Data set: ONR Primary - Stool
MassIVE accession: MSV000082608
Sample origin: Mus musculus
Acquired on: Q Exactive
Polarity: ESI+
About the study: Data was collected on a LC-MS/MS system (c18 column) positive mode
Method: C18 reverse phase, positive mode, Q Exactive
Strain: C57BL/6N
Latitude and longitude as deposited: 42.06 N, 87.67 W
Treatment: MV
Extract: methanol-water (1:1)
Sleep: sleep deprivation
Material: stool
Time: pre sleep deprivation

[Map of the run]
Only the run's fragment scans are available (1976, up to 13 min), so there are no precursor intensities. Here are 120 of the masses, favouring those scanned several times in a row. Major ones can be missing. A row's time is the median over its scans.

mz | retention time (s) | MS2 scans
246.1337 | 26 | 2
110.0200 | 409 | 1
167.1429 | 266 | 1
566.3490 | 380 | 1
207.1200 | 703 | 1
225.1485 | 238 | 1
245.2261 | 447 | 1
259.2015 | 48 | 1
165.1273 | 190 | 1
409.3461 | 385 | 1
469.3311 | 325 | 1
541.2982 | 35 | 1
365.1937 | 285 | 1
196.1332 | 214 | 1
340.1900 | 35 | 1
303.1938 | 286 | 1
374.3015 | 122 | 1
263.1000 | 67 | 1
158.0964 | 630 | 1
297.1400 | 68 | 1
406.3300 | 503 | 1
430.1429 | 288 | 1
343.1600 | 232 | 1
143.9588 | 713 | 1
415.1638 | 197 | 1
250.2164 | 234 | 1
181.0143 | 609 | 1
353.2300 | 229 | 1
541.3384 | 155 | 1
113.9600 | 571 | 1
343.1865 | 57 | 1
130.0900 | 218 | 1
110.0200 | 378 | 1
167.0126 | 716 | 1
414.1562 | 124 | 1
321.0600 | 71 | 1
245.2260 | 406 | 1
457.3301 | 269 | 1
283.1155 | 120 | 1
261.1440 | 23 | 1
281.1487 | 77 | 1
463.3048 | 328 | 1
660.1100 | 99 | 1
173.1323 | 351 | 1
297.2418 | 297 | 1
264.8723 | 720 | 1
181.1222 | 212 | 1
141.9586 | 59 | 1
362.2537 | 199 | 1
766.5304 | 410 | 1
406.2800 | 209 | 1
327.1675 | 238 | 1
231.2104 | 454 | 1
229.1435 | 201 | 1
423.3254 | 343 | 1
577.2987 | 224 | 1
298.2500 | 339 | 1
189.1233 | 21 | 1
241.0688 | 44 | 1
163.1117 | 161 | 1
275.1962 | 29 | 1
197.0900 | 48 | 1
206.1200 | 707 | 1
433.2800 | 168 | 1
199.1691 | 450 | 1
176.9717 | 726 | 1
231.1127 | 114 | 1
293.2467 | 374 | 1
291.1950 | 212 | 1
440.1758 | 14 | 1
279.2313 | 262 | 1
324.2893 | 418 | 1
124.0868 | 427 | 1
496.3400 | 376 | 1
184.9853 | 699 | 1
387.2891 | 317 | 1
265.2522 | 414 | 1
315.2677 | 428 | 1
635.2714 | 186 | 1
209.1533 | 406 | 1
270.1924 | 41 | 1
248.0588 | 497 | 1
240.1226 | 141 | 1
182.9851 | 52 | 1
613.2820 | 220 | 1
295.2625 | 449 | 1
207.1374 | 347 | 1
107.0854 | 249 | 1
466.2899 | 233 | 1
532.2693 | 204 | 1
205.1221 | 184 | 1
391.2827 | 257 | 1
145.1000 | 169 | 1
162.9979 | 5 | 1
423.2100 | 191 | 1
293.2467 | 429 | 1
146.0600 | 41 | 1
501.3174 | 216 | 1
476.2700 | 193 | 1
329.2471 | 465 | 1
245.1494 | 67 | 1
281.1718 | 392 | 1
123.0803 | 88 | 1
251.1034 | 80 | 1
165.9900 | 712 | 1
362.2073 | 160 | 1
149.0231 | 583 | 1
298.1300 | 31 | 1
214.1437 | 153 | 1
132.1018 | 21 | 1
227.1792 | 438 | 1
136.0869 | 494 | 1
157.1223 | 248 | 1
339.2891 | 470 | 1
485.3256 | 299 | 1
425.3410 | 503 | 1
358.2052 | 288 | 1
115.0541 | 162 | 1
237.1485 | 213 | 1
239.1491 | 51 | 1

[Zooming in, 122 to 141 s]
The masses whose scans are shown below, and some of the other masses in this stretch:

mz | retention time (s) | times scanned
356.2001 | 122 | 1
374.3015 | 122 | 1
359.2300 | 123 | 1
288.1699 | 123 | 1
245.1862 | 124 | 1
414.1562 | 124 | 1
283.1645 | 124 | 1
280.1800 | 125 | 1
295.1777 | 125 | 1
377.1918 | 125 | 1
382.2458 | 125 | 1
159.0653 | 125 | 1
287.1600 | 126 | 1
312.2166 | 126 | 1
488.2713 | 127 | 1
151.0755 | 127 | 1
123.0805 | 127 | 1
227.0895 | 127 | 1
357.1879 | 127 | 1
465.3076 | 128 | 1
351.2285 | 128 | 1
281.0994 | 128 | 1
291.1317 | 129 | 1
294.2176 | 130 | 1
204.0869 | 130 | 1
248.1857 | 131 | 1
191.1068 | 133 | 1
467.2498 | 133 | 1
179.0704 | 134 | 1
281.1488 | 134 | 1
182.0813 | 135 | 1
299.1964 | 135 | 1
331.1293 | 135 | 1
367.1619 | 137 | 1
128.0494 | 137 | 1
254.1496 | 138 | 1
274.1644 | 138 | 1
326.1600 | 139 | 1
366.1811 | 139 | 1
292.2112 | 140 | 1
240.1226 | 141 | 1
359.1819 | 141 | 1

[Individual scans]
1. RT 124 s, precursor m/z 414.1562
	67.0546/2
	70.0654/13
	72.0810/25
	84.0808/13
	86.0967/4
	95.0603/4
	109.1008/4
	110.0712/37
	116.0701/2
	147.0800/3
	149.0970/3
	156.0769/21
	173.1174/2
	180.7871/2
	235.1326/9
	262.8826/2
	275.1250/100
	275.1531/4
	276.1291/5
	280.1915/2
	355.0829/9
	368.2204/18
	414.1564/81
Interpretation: Small ions: 156.0769 C6H10N3O2+, 110.0712 C5H8N3+, 84.0808 C5H10N+, 72.0810 C4H10N+, 70.0654 C4H8N+. Commonly read as 110.0712 (histidine immonium), though other structures fit.

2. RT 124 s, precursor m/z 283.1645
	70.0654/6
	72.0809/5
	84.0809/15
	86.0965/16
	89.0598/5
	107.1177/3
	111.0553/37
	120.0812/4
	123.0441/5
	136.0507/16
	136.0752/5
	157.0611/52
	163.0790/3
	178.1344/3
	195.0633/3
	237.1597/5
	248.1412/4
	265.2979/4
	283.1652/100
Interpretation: Best ion formula, uncertain: C14H23N2O4+. This ion alone may not settle the call. Confidence 0.58.

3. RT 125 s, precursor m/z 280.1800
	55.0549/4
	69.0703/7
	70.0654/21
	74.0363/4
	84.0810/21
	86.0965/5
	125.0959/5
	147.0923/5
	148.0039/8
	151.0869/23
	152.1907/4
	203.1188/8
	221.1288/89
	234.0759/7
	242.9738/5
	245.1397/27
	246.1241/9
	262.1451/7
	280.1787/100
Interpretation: Small ions: 147.0923 C9H11N2+, 86.0965 C5H12N+, 84.0810 C5H10N+, 70.0654 C4H8N+, 69.0703 C5H9+. Commonly read as 84.0810 (lysine or pipecolate immonium), 70.0654 (proline immonium), though other structures fit.

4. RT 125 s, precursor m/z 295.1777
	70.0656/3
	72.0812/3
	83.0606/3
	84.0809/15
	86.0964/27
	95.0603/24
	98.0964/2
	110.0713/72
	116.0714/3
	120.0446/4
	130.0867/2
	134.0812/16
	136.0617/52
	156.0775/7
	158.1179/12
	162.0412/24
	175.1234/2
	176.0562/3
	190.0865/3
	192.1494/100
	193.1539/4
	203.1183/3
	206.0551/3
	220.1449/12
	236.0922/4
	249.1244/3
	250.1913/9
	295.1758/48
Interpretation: Best ion formula, uncertain: C14H23N4O3+. Confidence 0.70. Likely class: Carboxylic acids and derivatives.

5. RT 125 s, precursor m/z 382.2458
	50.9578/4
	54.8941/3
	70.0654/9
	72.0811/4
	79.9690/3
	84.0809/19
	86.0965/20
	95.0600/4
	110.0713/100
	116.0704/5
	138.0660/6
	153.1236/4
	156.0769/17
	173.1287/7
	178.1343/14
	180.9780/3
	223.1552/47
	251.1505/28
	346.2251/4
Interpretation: Tentatively CCC(C)C(NC(=O)C(Cc1cnc[nH]1)NC(=O)C(N)CC(C)C)C(=O)O or a related isomer (C18H31N5O4, [M+H]+). Confidence 0.52. Likely class: Polypeptides.

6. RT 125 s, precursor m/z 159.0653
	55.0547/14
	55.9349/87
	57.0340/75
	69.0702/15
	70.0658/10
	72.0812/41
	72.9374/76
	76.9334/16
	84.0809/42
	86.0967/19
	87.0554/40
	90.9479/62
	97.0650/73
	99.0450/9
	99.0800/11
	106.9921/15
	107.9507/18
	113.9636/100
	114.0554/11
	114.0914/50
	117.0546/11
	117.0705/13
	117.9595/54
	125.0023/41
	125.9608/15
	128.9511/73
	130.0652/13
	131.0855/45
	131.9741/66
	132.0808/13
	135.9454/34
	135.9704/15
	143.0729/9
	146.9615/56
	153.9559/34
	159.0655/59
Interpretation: Losses from the precursor: C2H2O to 117.0546. Small ions: 97.0650 C6H9O+, 87.0554 C3H7N2O+, 69.0702 C5H9+, 57.0340 C3H5O+, 55.0547 C4H7+.

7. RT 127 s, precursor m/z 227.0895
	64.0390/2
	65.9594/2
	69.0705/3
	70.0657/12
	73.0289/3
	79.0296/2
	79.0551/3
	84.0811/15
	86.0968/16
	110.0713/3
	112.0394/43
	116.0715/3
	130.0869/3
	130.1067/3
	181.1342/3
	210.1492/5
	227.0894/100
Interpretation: Small ions: 110.0713 C5H8N3+, 84.0811 C5H10N+, 79.0296 C4H3N2+, 73.0289 C3H5O2+, 70.0657 C4H8N+. Commonly read as 84.0811 (lysine or pipecolate immonium), 70.0657 (proline immonium), though other structures fit.

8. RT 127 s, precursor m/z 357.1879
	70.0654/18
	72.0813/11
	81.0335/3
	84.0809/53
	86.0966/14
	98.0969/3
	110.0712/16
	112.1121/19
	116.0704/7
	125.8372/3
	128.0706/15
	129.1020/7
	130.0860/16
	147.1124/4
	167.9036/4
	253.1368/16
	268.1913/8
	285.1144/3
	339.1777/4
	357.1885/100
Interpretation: Tentative formulas, best first: C14H25N6O5+ 0.44. Small ions: 130.0860 C6H12NO2+, 112.1121 C7H14N+, 110.0712 C5H8N3+, 84.0809 C5H10N+, 70.0654 C4H8N+. Commonly read as 110.0712 (histidine immonium), 84.0809 (lysine or pipecolate immonium), 70.0654 (proline immonium), though other structures fit.

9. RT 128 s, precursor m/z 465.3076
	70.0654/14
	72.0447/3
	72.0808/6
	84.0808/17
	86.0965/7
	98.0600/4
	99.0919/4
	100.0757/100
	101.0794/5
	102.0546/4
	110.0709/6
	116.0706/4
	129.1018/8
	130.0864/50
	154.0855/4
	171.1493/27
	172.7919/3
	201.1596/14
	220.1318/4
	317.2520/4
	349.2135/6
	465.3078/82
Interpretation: Ion C24H41N4O5+, likely [M+H]+ of C24H40N4O5; structure open. Confidence 0.76.
Structure candidates for C24H40N4O5 [M+H]+, most likely first:
CC(=O)NCCCNCCCCN(CCCNC(=O)C(C)O)C(=O)CCc1ccc(O)cc1 (in silico): 0.11
none of these: 0.89

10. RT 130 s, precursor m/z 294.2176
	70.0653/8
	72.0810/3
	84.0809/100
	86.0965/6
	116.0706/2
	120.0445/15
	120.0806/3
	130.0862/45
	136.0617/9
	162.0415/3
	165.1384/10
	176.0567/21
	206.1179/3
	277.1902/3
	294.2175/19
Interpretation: Best ion formula, uncertain: C16H28N3O2+. Confidence 0.76.

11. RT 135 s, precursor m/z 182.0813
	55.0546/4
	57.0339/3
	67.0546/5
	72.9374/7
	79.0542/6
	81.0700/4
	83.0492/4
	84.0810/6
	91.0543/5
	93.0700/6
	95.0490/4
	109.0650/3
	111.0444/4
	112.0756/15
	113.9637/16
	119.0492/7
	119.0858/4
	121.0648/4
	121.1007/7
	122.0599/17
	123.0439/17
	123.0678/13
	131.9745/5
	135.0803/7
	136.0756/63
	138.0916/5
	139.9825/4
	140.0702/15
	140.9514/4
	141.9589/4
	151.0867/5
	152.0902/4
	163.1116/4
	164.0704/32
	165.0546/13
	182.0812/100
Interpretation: Ion C9H12NO3+, likely [M+H]+ of C9H11NO3; structure open. Confidence 0.87.

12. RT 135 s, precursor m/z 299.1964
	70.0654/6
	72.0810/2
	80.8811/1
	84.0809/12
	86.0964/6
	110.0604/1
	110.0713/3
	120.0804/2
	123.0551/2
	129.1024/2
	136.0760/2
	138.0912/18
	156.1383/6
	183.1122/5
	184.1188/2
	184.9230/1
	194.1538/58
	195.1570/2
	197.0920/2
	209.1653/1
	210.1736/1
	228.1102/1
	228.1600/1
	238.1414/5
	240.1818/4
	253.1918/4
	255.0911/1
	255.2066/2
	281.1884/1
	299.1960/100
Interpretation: Best ion formula, uncertain: C15H27N2O4+. Confidence 0.89.

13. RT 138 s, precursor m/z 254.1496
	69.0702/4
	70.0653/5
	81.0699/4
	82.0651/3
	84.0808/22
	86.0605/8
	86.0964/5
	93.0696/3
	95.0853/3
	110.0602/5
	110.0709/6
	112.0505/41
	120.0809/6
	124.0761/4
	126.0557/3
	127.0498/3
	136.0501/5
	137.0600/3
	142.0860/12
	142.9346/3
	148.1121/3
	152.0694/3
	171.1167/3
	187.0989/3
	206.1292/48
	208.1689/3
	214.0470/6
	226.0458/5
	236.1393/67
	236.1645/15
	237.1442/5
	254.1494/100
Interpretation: Best ion formula, uncertain: C12H20N3O3+. Confidence 0.87.

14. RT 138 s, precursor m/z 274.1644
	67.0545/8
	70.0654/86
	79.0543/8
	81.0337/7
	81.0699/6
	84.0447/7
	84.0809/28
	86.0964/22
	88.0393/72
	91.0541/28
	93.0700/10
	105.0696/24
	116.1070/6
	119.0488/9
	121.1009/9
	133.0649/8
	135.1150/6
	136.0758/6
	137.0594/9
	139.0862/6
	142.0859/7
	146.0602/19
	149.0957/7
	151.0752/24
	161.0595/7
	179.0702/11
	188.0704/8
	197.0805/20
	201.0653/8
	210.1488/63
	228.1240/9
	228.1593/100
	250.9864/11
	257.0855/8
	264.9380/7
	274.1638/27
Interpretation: Ion C13H24NO5+, likely [M+H]+ of C13H23NO5; structure open. Confidence 0.79.

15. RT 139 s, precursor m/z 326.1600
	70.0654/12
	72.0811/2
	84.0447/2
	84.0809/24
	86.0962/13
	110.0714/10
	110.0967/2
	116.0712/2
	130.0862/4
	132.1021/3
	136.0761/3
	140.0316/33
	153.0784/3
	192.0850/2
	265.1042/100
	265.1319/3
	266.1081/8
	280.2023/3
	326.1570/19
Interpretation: Best ion formula, uncertain: C16H24NO6+. This spectrum alone may not be enough to confirm it.

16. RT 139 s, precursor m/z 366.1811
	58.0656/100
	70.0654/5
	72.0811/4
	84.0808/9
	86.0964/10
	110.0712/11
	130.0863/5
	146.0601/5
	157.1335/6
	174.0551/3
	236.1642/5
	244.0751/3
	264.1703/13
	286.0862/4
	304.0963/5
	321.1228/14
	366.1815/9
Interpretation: Tentative formulas, best first: C21H24N3O3+ 0.68. The first would be C21H23N3O3 as [M+H]+. Losses from the precursor: C2H7N to 321.1228. Small ions: 157.1335 C8H17N2O+, 110.0712 C5H8N3+, 86.0964 C5H12N+, 84.0808 C5H10N+, 58.0656 C3H8N+.

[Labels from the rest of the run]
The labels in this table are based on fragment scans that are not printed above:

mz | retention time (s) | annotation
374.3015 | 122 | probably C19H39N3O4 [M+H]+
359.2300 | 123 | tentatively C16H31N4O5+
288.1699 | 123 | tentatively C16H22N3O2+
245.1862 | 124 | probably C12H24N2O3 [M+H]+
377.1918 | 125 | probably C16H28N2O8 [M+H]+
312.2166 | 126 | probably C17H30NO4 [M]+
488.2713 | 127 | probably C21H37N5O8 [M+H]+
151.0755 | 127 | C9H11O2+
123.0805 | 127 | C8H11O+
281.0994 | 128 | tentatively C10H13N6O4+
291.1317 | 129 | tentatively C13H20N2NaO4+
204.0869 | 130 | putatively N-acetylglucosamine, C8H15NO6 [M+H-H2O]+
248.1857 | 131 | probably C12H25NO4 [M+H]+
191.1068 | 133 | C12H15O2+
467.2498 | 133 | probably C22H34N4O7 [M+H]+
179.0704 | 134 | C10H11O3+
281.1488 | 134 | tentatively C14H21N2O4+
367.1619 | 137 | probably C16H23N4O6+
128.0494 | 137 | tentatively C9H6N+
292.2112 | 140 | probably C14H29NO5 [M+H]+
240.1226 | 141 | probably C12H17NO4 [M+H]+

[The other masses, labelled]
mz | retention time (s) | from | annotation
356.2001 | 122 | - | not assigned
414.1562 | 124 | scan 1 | not assigned
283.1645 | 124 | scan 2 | tentatively C14H23N2O4+
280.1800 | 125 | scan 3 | not assigned
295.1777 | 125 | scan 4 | tentatively C14H23N4O3+
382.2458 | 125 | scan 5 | tentatively CCC(C)C(NC(=O)C(Cc1cnc[nH]1)NC(=O)C(N)CC(C)C)C(=O)O or an isomer, C18H31N5O4 [M+H]+
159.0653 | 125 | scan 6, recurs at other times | not assigned (perhaps background, or a peak's tail)
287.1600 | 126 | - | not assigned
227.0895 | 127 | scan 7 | not assigned
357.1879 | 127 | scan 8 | not assigned
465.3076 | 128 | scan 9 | probably C24H40N4O5 [M+H]+
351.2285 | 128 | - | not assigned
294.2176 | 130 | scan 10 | tentatively C16H28N3O2+
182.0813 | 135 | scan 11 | probably C9H11NO3 [M+H]+
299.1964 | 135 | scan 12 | tentatively C15H27N2O4+
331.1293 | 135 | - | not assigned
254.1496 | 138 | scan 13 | tentatively C12H20N3O3+
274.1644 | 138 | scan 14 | probably C13H23NO5 [M+H]+
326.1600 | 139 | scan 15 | tentatively C16H24NO6+
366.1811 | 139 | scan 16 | not assigned
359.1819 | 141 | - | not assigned